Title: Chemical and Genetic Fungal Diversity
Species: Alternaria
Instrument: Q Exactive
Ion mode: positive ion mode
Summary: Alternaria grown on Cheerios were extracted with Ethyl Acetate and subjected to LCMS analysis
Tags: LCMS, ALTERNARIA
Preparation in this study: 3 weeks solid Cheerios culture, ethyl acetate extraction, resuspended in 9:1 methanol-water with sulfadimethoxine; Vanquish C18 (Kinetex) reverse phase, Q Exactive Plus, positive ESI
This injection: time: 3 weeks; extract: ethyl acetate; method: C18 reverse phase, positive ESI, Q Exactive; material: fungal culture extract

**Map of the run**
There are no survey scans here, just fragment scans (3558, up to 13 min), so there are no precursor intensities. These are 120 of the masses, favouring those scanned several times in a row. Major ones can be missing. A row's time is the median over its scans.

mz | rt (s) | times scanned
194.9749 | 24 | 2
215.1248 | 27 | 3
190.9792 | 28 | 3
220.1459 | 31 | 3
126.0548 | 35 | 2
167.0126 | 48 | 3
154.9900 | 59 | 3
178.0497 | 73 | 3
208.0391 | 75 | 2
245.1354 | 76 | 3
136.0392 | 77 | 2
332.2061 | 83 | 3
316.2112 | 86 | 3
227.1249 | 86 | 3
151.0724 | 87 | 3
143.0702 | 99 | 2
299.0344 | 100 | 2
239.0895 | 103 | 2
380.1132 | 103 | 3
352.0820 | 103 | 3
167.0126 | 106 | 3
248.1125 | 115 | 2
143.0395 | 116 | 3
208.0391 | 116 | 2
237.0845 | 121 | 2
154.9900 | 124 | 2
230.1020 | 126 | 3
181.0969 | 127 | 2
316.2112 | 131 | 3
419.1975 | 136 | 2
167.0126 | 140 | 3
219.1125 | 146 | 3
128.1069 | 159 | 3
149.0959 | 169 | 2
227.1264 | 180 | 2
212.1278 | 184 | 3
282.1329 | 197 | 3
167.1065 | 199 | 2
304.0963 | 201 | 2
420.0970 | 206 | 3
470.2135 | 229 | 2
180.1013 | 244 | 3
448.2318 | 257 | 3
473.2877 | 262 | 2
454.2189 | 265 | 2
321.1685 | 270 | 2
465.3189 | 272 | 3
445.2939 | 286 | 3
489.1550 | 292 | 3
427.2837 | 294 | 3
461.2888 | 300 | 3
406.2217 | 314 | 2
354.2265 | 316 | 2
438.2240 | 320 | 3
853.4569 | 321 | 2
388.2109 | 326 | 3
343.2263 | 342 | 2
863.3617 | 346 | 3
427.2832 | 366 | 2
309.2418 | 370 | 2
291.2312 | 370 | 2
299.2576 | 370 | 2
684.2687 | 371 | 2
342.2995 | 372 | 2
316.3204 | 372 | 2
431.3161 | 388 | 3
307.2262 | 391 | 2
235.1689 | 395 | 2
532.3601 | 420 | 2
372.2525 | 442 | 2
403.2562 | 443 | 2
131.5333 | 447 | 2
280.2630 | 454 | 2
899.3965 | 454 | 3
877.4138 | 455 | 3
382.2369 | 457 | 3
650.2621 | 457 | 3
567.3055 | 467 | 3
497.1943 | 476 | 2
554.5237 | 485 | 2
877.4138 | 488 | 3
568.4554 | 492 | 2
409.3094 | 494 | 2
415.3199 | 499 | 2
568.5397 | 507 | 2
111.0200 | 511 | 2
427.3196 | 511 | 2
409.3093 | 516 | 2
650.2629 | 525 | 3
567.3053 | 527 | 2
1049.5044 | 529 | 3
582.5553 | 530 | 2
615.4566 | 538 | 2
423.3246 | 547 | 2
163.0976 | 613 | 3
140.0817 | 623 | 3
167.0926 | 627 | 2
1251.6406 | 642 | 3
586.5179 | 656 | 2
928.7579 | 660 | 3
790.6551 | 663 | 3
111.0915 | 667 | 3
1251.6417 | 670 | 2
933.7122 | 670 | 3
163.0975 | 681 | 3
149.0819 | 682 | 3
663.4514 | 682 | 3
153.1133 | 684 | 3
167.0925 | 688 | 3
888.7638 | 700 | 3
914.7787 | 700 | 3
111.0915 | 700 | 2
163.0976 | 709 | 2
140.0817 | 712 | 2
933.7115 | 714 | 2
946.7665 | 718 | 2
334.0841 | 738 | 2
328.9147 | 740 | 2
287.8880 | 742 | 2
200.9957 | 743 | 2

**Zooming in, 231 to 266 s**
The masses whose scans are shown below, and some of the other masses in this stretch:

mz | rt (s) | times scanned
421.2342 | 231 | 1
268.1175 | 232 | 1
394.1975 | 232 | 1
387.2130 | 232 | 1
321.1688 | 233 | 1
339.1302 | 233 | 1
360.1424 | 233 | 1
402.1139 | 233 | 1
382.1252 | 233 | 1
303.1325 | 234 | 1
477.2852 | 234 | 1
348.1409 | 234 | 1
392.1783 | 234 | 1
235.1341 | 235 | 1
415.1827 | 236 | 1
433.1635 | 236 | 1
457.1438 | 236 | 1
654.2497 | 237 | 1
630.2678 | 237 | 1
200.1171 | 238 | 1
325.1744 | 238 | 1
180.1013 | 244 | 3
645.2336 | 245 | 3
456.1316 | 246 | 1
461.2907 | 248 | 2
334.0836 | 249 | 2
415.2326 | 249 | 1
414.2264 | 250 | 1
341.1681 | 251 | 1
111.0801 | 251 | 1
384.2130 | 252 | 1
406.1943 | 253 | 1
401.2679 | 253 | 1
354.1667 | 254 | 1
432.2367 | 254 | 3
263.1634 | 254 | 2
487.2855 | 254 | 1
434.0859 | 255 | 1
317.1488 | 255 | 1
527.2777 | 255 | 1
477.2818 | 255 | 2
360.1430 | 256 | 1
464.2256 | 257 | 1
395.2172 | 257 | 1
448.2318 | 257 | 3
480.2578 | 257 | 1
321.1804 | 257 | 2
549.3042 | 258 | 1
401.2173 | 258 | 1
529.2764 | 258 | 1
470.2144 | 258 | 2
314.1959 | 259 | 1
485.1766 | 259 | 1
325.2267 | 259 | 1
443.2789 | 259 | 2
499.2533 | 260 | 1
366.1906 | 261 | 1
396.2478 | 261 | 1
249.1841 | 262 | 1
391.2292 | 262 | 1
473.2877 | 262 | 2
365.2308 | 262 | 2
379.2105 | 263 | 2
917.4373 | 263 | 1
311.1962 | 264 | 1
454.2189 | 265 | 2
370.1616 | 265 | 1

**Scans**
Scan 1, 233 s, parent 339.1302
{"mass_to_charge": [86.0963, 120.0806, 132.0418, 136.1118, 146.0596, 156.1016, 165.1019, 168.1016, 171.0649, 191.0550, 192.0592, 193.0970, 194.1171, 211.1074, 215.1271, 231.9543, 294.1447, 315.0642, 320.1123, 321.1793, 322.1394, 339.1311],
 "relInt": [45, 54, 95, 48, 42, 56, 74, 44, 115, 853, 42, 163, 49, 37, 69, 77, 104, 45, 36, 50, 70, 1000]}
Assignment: Best ion formula, uncertain: C17H20N2NaO4+. This ion alone may not settle the call.
Annotated peaks: m/z 339.1311 C17H20N2NaO4+ (precursor); m/z 211.1074 C10H15N2O3+ (loss of C7H5NaO); m/z 194.1171 C11H16NO2+ (loss of C6H4NNaO2); m/z 193.0970 C10H13N2O2+ (loss of C7H7NaO2); m/z 191.0550 C8H10NNaO3+•; m/z 171.0649 C8H11O4+ (loss of C9H9N2Na); m/z 168.1016 C9H14NO2+ (loss of C8H6NNaO2); m/z 165.1019 C9H13N2O+ (loss of C8H7NaO3); m/z 156.1016 C8H14NO2+ (loss of C9H6NNaO2); m/z 146.0596 C9H8NO+ (loss of C8H12NNaO3); m/z 136.1118 C9H14N+; m/z 132.0418 C6H7NNaO+; m/z 120.0806 C8H10N+; m/z 86.0963 C5H12N+

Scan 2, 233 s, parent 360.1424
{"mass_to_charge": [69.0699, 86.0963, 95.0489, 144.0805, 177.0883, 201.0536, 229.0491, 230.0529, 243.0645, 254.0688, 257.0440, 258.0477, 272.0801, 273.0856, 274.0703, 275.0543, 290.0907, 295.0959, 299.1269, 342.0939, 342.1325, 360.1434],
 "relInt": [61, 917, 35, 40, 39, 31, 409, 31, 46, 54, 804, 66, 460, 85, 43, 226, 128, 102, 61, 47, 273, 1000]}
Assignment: Ion C19H22NO6+, likely [M+H]+ of C19H21NO6; structure open.
Annotated peaks: m/z 360.1434 C19H22NO6+ (precursor); m/z 342.1325 C19H20NO5+ (loss of H2O); m/z 299.1269 C18H19O4+ (loss of CH3NO2); m/z 295.0959 C18H15O4+; m/z 275.0543 C14H11O6+ (loss of C5H11N); m/z 274.0703 C14H12NO5+ (loss of C5H10O); m/z 257.0440 C14H9O5+ (loss of C5H13NO); m/z 243.0645 C14H11O4+ (loss of C5H11NO2); m/z 229.0491 C13H9O4+ (loss of C6H13NO2); m/z 144.0805 C10H10N+; m/z 86.0963 C5H12N+; m/z 69.0699 C5H9+

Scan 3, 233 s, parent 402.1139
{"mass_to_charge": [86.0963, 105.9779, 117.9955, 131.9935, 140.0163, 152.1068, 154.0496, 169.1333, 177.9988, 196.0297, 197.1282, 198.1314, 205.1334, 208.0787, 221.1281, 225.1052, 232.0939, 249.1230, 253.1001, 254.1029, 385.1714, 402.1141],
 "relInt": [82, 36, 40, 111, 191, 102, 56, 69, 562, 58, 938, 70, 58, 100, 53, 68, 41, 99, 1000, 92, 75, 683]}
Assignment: Small ions: 169.1333 C9H17N2O+, 154.0496 C7H8NO3+, 152.1068 C9H14NO+, 86.0963 C5H12N+. Candidate ion formulas, none certain: C16H24N3O5S2+, score 0.25.

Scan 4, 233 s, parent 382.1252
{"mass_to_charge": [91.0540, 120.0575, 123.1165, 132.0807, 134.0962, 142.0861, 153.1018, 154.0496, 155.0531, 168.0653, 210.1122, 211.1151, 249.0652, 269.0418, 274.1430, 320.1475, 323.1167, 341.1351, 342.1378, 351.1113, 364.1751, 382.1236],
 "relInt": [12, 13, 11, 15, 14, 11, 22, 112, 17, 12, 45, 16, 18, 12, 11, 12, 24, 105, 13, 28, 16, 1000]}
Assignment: Elutes with scan 2, and the two masses fit one molecule, C19H21NO6, as [M+H]+ there and [M+Na]+ here. The ion is then C19H21NNaO6+.

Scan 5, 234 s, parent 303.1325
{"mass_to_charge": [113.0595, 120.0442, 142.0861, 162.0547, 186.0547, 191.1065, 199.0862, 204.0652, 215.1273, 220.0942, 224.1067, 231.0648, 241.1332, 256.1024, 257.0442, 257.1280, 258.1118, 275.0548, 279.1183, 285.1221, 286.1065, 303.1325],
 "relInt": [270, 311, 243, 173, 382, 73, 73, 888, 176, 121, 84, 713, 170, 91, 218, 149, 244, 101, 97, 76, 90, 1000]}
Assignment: Ion C16H19N2O4+, likely [M+H]+ of C16H18N2O4; structure open.
Annotated peaks: m/z 303.1325 C16H19N2O4+ (precursor); m/z 286.1065 C16H16NO4+ (loss of NH3); m/z 285.1221 C16H17N2O3+ (loss of H2O); m/z 258.1118 C15H16NO3+ (loss of CH3NO); m/z 257.1280 C15H17N2O2+ (loss of CH2O2); m/z 241.1332 C15H17N2O+ (loss of CH2O3); m/z 231.0648 C13H11O4+ (loss of C3H8N2); m/z 224.1067 C15H14NO+ (loss of CH5NO3); m/z 204.0652 C11H10NO3+ (loss of C5H9NO); m/z 199.0862 C12H11N2O+ (loss of C4H8O3); m/z 191.1065 C12H15O2+ (loss of C4H4N2O2); m/z 186.0547 C11H8NO2+ (loss of C5H11NO2); m/z 162.0547 C9H8NO2+ (loss of C7H11NO2); m/z 142.0861 C7H12NO2+ (loss of C9H7NO2); m/z 120.0442 C7H6NO+ (loss of C9H13NO3); m/z 113.0595 C6H9O2+ (loss of C10H10N2O2)

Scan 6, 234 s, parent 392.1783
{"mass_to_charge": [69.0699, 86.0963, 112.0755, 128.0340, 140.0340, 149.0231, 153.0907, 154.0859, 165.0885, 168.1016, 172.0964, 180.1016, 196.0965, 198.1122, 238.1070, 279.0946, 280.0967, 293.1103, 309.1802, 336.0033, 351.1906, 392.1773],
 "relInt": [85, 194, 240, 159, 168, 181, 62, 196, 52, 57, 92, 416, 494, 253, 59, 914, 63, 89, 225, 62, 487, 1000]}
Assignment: Best ion formula, uncertain: C17H27N3NaO6+. This scan alone may not settle the call.
Annotated peaks: m/z 392.1773 C17H27N3NaO6+ (precursor); m/z 309.1802 C16H25N2O4+ (loss of CH2NNaO2); m/z 293.1103 C12H18N2NaO5+ (loss of C5H9NO); m/z 279.0946 C11H16N2NaO5+ (loss of C6H11NO); m/z 238.1070 C12H16NO4+ (loss of C5H11N2NaO2); m/z 198.1122 C10H16NO3+ (loss of C7H11N2NaO3); m/z 196.0965 C10H14NO3+ (loss of C7H13N2NaO3); m/z 180.1016 C10H14NO2+; m/z 172.0964 C8H14NO3+; m/z 168.1016 C9H14NO2+; m/z 165.0885 C8H14NaO2+; m/z 154.0859 C8H12NO2+; m/z 153.0907 C9H13O2+; m/z 149.0231 C8H5O3+; m/z 140.0340 C6H6NO3+; m/z 128.0340 C5H6NO3+; m/z 112.0755 C6H10NO+; m/z 86.0963 C5H12N+; m/z 69.0699 C5H9+

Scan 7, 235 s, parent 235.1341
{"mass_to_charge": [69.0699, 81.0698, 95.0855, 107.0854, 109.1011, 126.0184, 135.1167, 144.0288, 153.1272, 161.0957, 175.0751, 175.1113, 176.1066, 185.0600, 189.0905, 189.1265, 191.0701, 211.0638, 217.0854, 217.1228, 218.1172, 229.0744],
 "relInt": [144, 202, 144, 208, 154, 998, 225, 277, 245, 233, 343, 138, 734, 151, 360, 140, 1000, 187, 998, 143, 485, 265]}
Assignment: Precursor loses H2O to 217.1228. Small ions: 153.1272 C10H17O+, 135.1167 C10H15+, 109.1011 C8H13+, 107.0854 C8H11+, 95.0855 C7H11+, 81.0698 C6H9+, 69.0699 C5H9+.

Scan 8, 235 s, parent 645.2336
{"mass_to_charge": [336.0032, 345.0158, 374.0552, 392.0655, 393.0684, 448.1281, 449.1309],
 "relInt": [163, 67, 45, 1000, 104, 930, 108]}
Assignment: Best ion formula, uncertain: C33H39O13+. What was isolated is the M+2 isotope of that ion.

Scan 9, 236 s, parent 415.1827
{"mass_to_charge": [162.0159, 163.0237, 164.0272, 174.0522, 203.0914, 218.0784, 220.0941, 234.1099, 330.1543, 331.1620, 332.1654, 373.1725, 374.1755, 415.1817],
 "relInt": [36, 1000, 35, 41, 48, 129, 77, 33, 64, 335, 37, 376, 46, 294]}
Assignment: Best ion formula, uncertain: C20H28N2NaO6+. This ion alone may not settle the call.
Annotated peaks: m/z 415.1817 C20H28N2NaO6+ (precursor); m/z 373.1725 C18H26N2NaO5+ (loss of C2H2O); m/z 331.1620 C16H24N2NaO4+ (loss of C4H4O2); m/z 220.0941 C10H15NNaO3+ (loss of C10H13NO3); m/z 218.0784 C10H13NNaO3+ (loss of C10H15NO3); m/z 203.0914 C9H15O5+; m/z 174.0522 C8H9NNaO2+; m/z 163.0237 C5H7O6+

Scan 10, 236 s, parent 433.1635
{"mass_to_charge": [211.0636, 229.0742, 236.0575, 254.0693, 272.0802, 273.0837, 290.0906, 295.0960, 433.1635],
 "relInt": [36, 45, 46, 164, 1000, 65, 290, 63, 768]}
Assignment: Candidate ion formulas, none certain: C18H29N2O8S+, score 0.46.

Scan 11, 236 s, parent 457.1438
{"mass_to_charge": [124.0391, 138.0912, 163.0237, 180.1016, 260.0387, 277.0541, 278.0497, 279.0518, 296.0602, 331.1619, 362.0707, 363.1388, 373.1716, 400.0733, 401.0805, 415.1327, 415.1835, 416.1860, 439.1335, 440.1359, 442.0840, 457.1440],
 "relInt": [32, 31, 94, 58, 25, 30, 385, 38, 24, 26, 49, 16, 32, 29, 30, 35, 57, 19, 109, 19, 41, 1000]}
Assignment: Precursor loses H2O to 439.1335. Candidate ion formulas, none certain: C19H25N2O11+, score 0.79. If right, neutral C19H24N2O11, [M+H]+. Assuming C19H25N2O11+: fragments: 439.1335 C19H23N2O10+, 415.1327 C17H23N2O10+, 362.0707 C13H16NO11+, 296.0602 C9H14NO10+, 278.0497 C9H12NO9+, 277.0541 C10H13O9+, 180.1016 C10H14NO2+, 163.0237 C5H7O6+, 138.0912 C8H12NO+, 124.0391 C6H6NO2+.

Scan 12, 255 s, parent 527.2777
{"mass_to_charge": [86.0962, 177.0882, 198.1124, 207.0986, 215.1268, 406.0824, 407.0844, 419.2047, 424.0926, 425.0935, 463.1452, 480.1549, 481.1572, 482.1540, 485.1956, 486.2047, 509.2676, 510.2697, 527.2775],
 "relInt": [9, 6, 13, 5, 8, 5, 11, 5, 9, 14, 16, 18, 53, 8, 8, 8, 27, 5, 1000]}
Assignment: Precursor loses H2O to 509.2676. Small ions: 86.0962 C5H12N+. Commonly read as 86.0962 (leucine or isoleucine immonium), though other structures fit.

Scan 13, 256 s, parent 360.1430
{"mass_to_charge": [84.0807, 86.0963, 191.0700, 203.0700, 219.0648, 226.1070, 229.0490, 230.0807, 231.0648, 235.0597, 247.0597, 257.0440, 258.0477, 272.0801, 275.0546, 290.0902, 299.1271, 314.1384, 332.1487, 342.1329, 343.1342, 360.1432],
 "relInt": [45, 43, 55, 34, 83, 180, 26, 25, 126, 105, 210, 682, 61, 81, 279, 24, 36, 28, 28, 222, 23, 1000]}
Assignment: Ion C19H22NO6+, likely [M+H]+ of C19H21NO6; structure open.
Annotated peaks: m/z 360.1432 C19H22NO6+ (precursor); m/z 342.1329 C19H20NO5+ (loss of H2O); m/z 332.1487 C18H22NO5+ (loss of CO); m/z 314.1384 C18H20NO4+ (loss of CH2O2); m/z 299.1271 C18H19O4+ (loss of CH3NO2); m/z 275.0546 C14H11O6+ (loss of C5H11N); m/z 257.0440 C14H9O5+ (loss of C5H13NO); m/z 247.0597 C13H11O5+ (loss of C6H11NO); m/z 235.0597 C12H11O5+ (loss of C7H11NO); m/z 231.0648 C13H11O4+ (loss of C6H11NO2); m/z 226.1070 C11H16NO4+ (loss of C8H6O2); m/z 219.0648 C12H11O4+ (loss of C7H11NO2); m/z 203.0700 C12H11O3+ (loss of C7H11NO3); m/z 191.0700 C11H11O3+ (loss of C8H11NO3); m/z 86.0963 C5H12N+; m/z 84.0807 C5H10N+

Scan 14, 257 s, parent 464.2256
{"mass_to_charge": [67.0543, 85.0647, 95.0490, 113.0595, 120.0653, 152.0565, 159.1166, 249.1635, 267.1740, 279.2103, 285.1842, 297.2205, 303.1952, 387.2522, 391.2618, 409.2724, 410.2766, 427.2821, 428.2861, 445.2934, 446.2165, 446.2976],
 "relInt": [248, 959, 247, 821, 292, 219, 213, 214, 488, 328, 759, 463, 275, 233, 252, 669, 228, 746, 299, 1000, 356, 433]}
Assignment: Small ions: 159.1166 C12H15+, 120.0653 C4H10NO3+, 113.0595 C6H9O2+, 95.0490 C6H7O+, 85.0647 C5H9O+, 67.0543 C5H7+.

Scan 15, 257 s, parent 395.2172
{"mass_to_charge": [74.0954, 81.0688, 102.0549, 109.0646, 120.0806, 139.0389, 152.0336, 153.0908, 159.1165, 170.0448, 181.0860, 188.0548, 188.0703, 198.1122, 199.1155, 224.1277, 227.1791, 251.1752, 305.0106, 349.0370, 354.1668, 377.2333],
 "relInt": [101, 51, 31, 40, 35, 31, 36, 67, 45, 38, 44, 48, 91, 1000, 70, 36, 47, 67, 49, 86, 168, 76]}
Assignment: Best ion formula, uncertain: C20H31N2O6+.
Annotated peaks: m/z 251.1752 C14H23N2O2+ (loss of C6H8O4); m/z 227.1791 C17H23+ (loss of C3H8N2O6); m/z 198.1122 C10H16NO3+ (loss of C10H15NO3); m/z 188.0703 C11H10NO2+; m/z 188.0548 C7H10NO5+; m/z 181.0860 C10H13O3+; m/z 159.1165 C12H15+; m/z 153.0908 C9H13O2+; m/z 81.0688 C6H9+; m/z 74.0954 C4H12N+

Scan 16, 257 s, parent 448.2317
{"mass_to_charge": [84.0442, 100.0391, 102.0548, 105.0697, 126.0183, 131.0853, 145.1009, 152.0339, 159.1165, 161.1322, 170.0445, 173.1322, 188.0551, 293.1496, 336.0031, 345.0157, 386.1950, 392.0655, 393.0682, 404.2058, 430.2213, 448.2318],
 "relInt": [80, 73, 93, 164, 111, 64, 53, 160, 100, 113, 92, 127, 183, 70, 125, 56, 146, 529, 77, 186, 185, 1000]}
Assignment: Best ion formula, uncertain: C24H34NO7+.
Annotated peaks: m/z 448.2318 C24H34NO7+ (precursor); m/z 430.2213 C24H32NO6+ (loss of H2O); m/z 404.2058 C22H30NO6+ (loss of C2H4O); m/z 386.1950 C22H28NO5+ (loss of C2H6O2); m/z 188.0551 C7H10NO5+; m/z 173.1322 C13H17+; m/z 170.0445 C7H8NO4+; m/z 161.1322 C12H17+; m/z 159.1165 C12H15+; m/z 152.0339 C7H6NO3+; m/z 145.1009 C11H13+; m/z 131.0853 C10H11+; m/z 126.0183 C5H4NO3+; m/z 105.0697 C8H9+; m/z 102.0548 C4H8NO2+; m/z 100.0391 C4H6NO2+; m/z 84.0442 C4H6NO+

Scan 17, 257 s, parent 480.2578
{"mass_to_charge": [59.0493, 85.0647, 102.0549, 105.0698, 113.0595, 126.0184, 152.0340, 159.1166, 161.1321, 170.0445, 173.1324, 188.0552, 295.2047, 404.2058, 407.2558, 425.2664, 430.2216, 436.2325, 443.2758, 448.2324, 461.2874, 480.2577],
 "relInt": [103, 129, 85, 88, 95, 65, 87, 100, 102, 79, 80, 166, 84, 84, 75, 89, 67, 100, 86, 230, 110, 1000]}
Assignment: Best ion formula, uncertain: C25H38NO8+.
Annotated peaks: m/z 480.2577 C25H38NO8+ (precursor); m/z 448.2324 C24H34NO7+ (loss of CH4O); m/z 436.2325 C23H34NO7+ (loss of C2H4O); m/z 430.2216 C24H32NO6+; m/z 404.2058 C22H30NO6+ (loss of C3H8O2); m/z 295.2047 C21H27O+ (loss of C4H11NO7); m/z 188.0552 C7H10NO5+; m/z 173.1324 C13H17+; m/z 170.0445 C7H8NO4+; m/z 161.1321 C12H17+; m/z 159.1166 C12H15+; m/z 152.0340 C7H6NO3+; m/z 126.0184 C5H4NO3+; m/z 113.0595 C6H9O2+; m/z 105.0698 C8H9+; m/z 102.0549 C4H8NO2+; m/z 85.0647 C5H9O+; m/z 59.0493 C3H7O+

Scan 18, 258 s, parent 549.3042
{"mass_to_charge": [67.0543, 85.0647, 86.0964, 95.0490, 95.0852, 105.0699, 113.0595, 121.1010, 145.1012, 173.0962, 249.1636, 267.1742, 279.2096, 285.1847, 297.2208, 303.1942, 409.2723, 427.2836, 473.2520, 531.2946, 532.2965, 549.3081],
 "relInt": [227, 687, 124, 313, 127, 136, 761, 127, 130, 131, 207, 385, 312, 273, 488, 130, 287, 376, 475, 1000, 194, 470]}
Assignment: Level 4: C30H45O9+.
Annotated peaks: m/z 549.3081 C30H45O9+ (precursor); m/z 531.2946 C30H43O8+ (loss of H2O); m/z 473.2520 C27H37O7+ (loss of C3H8O2); m/z 427.2836 C27H39O4+ (loss of C3H6O5); m/z 409.2723 C27H37O3+ (loss of C3H8O6); m/z 303.1942 C19H27O3+; m/z 297.2208 C21H29O+; m/z 285.1847 C19H25O2+; m/z 279.2096 C21H27+; m/z 267.1742 C19H23O+; m/z 249.1636 C19H21+; m/z 173.0962 C12H13O+; m/z 145.1012 C11H13+; m/z 121.1010 C9H13+; m/z 113.0595 C6H9O2+; m/z 105.0699 C8H9+; m/z 95.0852 C7H11+; m/z 95.0490 C6H7O+; m/z 85.0647 C5H9O+; m/z 67.0543 C5H7+

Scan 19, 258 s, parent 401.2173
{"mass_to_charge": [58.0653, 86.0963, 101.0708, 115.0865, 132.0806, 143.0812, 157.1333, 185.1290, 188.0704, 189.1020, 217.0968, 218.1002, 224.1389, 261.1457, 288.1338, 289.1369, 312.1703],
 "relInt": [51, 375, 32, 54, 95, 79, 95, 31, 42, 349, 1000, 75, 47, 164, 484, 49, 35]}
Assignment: Tentatively CC(C)CC1NC(=O)C(C)NC(=O)CNC(=O)C(=Cc2ccccc2)N(C)C1=O or a related isomer (C21H28N4O4, [M+H]+). Likely class: Carboxylic acids and derivatives.
Ranked candidates for C21H28N4O4 [M+H]+: CC(C)CC1NC(=O)C(C)NC(=O)CNC(=O)C(=Cc2ccccc2)N(C)C1=O, p=0.22; CCC(C)C1NC(=O)C(C)NC(=O)CNC(=O)C(=Cc2ccccc2)N(C)C1=O (in silico), p=0.03; not listed, p=0.75
Annotated peaks: m/z 288.1338 C15H18N3O3+ (loss of C6H11NO); m/z 224.1389 C11H18N3O2+ (loss of C10H11NO2); m/z 217.0968 C12H13N2O2+ (loss of C9H16N2O2); m/z 189.1020 C11H13N2O+; m/z 188.0704 C11H10NO2+; m/z 157.1333 C8H17N2O+; m/z 143.0812 C6H11N2O2+; m/z 132.0806 C9H10N+; m/z 115.0865 C5H11N2O+; m/z 86.0963 C5H12N+; m/z 58.0653 C3H8N+

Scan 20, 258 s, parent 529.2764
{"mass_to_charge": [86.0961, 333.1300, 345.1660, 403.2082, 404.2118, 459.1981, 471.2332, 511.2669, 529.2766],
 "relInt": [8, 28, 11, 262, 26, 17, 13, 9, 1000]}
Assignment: Ion C28H42NaO8+, likely [M+Na]+ of C28H42O8; structure open.
Annotated peaks: m/z 529.2766 C28H42NaO8+ (precursor); m/z 471.2332 C25H36NaO7+ (loss of C3H6O); m/z 459.1981 C23H32NaO8+ (loss of C5H10); m/z 403.2082 C21H32NaO6+ (loss of C7H10O2); m/z 345.1660 C18H26NaO5+ (loss of C10H16O3); m/z 333.1300 C16H22NaO6+ (loss of C12H20O2)

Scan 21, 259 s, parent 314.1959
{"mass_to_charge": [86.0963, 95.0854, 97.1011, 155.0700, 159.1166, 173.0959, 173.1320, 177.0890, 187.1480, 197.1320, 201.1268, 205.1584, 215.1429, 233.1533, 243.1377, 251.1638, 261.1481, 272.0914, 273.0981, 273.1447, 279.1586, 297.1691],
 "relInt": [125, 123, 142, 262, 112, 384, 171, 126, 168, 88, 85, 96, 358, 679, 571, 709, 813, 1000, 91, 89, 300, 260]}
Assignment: Ion C16H28NO5+, likely [M+NH4]+ of C16H24O5; structure open.
Annotated peaks: m/z 297.1691 C16H25O5+ (loss of NH3); m/z 279.1586 C16H23O4+ (loss of H2O + NH3); m/z 261.1481 C16H21O3+ (loss of 2 H2O + NH3); m/z 251.1638 C15H23O3+ (loss of CH5NO2); m/z 243.1377 C16H19O2+; m/z 233.1533 C15H21O2+; m/z 215.1429 C15H19O+; m/z 205.1584 C14H21O+ (loss of C2H7NO4); m/z 201.1268 C14H17O+; m/z 197.1320 C15H17+; m/z 187.1480 C14H19+; m/z 173.1320 C13H17+; m/z 159.1166 C12H15+; m/z 155.0700 C8H11O3+ (loss of C8H17NO2); m/z 97.1011 C7H13+; m/z 95.0854 C7H11+

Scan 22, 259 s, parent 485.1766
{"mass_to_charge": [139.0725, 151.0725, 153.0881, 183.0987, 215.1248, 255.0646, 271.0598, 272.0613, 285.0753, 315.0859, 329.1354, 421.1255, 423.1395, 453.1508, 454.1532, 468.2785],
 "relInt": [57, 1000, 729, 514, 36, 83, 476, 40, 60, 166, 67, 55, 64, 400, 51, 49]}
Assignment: Precursor loses CH4O to 453.1508. Candidate ion formulas, none certain: C24H30NaO9+, score 0.14.

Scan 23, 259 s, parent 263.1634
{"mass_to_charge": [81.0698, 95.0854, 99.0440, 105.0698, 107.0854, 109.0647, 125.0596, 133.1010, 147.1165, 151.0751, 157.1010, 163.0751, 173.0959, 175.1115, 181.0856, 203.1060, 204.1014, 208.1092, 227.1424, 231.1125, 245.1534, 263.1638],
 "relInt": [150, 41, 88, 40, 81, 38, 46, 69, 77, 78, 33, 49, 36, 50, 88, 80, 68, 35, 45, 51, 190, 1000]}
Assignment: Ion C16H23O3+, likely [M+H]+ of C16H22O3; structure open.
Annotated peaks: m/z 263.1638 C16H23O3+ (precursor); m/z 245.1534 C16H21O2+ (loss of H2O); m/z 227.1424 C16H19O+ (loss of 2 H2O); m/z 208.1092 C12H16O3+•; m/z 203.1060 C13H15O2+ (loss of C3H8O); m/z 181.0856 C10H13O3+ (loss of C6H10); m/z 175.1115 C12H15O+ (loss of C4H8O2); m/z 173.0959 C12H13O+ (loss of C4H10O2); m/z 163.0751 C10H11O2+ (loss of C6H12O); m/z 157.1010 C12H13+ (loss of C4H10O3); m/z 151.0751 C9H11O2+ (loss of C7H12O); m/z 147.1165 C11H15+ (loss of C5H8O3); m/z 133.1010 C10H13+ (loss of C6H10O3); m/z 125.0596 C7H9O2+ (loss of C9H14O); m/z 109.0647 C7H9O+ (loss of C9H14O2); m/z 107.0854 C8H11+ (loss of C8H12O3); m/z 105.0698 C8H9+ (loss of C8H14O3); m/z 99.0440 C5H7O2+ (loss of C11H16O); m/z 95.0854 C7H11+ (loss of C9H12O3); m/z 81.0698 C6H9+ (loss of C10H14O3)

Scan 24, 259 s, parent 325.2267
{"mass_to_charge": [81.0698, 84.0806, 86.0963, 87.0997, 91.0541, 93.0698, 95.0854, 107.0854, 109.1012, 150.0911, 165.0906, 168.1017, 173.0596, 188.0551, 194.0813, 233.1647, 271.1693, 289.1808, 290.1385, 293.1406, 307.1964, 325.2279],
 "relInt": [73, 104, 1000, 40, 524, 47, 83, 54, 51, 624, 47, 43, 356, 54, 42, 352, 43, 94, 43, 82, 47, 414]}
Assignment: [M]+ of C21H29N2O, probably Denatonium, CC[N+](CC)(CC(=O)Nc1c(C)cccc1C)Cc1ccccc1.
Ranked candidates for C21H29N2O [M]+: Denatonium, CC[N+](CC)(CC(=O)Nc1c(C)cccc1C)Cc1ccccc1, p=0.75; not listed, p=0.25
Annotated peaks: m/z 325.2279 C21H29N2O+ (precursor); m/z 233.1647 C14H21N2O+ (loss of C7H8); m/z 150.0911 C9H12NO+ (*C(=O)Nc1c(C)cccc1C); m/z 109.1012 C8H13+; m/z 107.0854 C8H11+ (*c1c(C)cccc1C); m/z 95.0854 C7H11+; m/z 93.0698 C7H9+ (*Cc1ccccc1); m/z 91.0541 C7H7+ benzyl/tropylium; m/z 86.0963 C5H12N+; m/z 84.0806 C5H10N+; m/z 81.0698 C6H9+

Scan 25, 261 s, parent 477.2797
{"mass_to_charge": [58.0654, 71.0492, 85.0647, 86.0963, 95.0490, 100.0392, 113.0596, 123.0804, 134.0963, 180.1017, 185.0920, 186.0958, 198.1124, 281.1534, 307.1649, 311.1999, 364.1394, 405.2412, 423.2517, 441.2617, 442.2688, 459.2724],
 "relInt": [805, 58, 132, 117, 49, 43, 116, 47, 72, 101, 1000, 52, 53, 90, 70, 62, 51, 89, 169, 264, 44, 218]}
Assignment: Candidate ion formulas, none certain: C22H41N2O9+, score 0.63. If right, neutral C22H40N2O9, [M+H]+. Assuming C22H41N2O9+: fragment formulas: 311.1999 C21H27O2+, 198.1124 C10H16NO3+, 185.0920 C8H13N2O3+, 180.1017 C10H14NO2+, 134.0963 C9H12N+, 123.0804 C8H11O+, 113.0596 C6H9O2+, 100.0392 C4H6NO2+, 95.0490 C6H7O+, 86.0963 C5H12N+, 85.0647 C5H9O+, 71.0492 C4H7O+, 58.0654 C3H8N+.

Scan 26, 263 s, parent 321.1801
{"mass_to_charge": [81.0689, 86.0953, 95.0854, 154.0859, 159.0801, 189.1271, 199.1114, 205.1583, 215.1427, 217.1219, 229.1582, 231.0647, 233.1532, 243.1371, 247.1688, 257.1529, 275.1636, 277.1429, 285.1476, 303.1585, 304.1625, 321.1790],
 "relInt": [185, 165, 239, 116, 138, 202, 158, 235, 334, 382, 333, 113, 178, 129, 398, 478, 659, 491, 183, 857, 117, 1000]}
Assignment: Best ion formula, uncertain: C17H25N2O4+. This scan alone may not settle the call.
Annotated peaks: m/z 321.1790 C17H25N2O4+ (precursor); m/z 277.1429 C16H21O4+ (loss of CH4N2); m/z 247.1688 C16H23O2+ (loss of CH2N2O2); m/z 243.1371 C16H19O2+ (loss of CH6N2O2); m/z 233.1532 C15H21O2+ (loss of C2H4N2O2); m/z 229.1582 C16H21O+ (loss of CH4N2O3); m/z 217.1219 C14H17O2+ (loss of C3H8N2O2); m/z 215.1427 C15H19O+ (loss of C2H6N2O3); m/z 205.1583 C14H21O+ (loss of C3H4N2O3); m/z 199.1114 C14H15O+ (loss of C3H10N2O3); m/z 189.1271 C13H17O+ (loss of C4H8N2O3); m/z 159.0801 C11H11O+ (loss of C6H14N2O3); m/z 154.0859 C8H12NO2+ (loss of C9H13NO2); m/z 95.0854 C7H11+; m/z 86.0953 C5H12N+; m/z 81.0689 C6H9+

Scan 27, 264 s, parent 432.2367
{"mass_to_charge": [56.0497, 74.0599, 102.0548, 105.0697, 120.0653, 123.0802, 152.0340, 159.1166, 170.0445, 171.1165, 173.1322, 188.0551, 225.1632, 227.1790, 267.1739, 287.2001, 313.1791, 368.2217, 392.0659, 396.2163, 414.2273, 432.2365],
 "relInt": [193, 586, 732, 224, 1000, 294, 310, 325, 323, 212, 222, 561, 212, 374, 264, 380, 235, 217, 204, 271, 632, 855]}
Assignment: Composition C24H34NO6+; not identified further.
Annotated peaks: m/z 432.2365 C24H34NO6+ (precursor); m/z 414.2273 C24H32NO5+ (loss of H2O); m/z 396.2163 C24H30NO4+ (loss of 2 H2O); m/z 368.2217 C23H30NO3+ (loss of CH2O2 + H2O); m/z 313.1791 C20H25O3+ (loss of C4H9NO3); m/z 287.2001 C19H27O2+ (loss of C5H7NO4); m/z 267.1739 C19H23O+ (loss of C5H11NO5); m/z 227.1790 C17H23+; m/z 225.1632 C17H21+; m/z 188.0551 C7H10NO5+; m/z 173.1322 C13H17+; m/z 171.1165 C13H15+; m/z 170.0445 C7H8NO4+; m/z 159.1166 C12H15+; m/z 152.0340 C7H6NO3+; m/z 123.0802 C8H11O+; m/z 120.0653 C4H10NO3+; m/z 105.0697 C8H9+; m/z 102.0548 C4H8NO2+; m/z 74.0599 C3H8NO+; m/z 56.0497 C3H6N+

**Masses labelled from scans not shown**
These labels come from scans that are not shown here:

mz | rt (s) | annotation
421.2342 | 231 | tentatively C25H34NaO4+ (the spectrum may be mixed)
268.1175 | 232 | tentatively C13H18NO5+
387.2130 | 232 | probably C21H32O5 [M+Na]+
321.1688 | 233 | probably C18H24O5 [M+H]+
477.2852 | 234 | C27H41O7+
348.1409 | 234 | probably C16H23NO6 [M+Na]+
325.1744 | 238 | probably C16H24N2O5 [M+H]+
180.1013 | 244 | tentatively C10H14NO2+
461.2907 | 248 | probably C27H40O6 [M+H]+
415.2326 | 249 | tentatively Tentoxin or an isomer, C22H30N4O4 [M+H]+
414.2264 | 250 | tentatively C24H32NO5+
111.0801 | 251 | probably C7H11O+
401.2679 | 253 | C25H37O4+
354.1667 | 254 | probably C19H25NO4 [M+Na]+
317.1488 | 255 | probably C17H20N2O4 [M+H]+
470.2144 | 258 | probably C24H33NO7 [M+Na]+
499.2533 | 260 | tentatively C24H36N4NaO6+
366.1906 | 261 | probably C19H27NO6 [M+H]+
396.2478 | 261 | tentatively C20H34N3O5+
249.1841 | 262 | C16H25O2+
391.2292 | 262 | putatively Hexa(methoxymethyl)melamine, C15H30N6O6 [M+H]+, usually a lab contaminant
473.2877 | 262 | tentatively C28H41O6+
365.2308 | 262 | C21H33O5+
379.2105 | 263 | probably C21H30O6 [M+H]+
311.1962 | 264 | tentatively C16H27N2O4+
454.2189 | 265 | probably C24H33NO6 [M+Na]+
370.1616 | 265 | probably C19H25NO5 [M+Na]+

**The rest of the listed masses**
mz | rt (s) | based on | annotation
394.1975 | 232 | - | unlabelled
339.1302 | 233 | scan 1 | tentatively C17H20N2NaO4+
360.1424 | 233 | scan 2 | probably C19H21NO6 [M+H]+
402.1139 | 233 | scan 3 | unlabelled
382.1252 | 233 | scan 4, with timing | probably [M+Na]+ of the molecule that gives 360.1424 (C19H21NO6)
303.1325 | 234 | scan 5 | probably C16H18N2O4 [M+H]+
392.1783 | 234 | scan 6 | tentatively C17H27N3NaO6+
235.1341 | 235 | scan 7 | unlabelled
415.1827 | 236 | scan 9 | tentatively C20H28N2NaO6+
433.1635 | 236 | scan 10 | unlabelled
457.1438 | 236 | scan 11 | unlabelled
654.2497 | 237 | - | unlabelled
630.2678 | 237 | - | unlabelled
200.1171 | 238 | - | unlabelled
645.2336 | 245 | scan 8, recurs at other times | perhaps an isotope peak of C33H39O13+ (perhaps background, or a peak's tail)
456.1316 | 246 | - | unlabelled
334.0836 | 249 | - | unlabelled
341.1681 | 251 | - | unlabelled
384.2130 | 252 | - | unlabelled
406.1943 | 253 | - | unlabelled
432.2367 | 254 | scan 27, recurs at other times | C24H34NO6+ (perhaps background, or a peak's tail)
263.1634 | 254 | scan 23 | probably C16H22O3 [M+H]+
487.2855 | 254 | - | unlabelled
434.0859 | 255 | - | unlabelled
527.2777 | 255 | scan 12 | unlabelled
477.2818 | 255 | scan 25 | unlabelled
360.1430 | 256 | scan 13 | probably C19H21NO6 [M+H]+
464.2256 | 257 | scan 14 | unlabelled
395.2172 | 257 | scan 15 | tentatively C20H31N2O6+
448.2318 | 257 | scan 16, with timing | probably [M+H]+ of the molecule that gives 470.2144 (C24H33NO7)
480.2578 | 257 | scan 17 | tentatively C25H38NO8+
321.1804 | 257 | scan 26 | tentatively C17H25N2O4+
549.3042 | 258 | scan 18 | C30H45O9+
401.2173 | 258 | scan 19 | tentatively CC(C)CC1NC(=O)C(C)NC(=O)CNC(=O)C(=Cc2ccccc2)N(C)C1=O or an isomer, C21H28N4O4 [M+H]+
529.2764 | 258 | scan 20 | probably C28H42O8 [M+Na]+
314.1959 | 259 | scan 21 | probably C16H24O5 [M+NH4]+
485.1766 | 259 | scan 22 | unlabelled
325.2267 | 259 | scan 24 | likely Denatonium, C21H29N2O [M]+, usually a lab contaminant
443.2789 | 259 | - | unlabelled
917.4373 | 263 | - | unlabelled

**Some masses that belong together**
- At 233 s, 2 masses probably come from one molecule, C19H21NO6: 360.1424 [M+H]+ and 382.1252 [M+Na]+.
- At 258 s, 2 masses probably come from one molecule, C24H33NO7: 470.2144 [M+Na]+ and 448.2318 [M+H]+.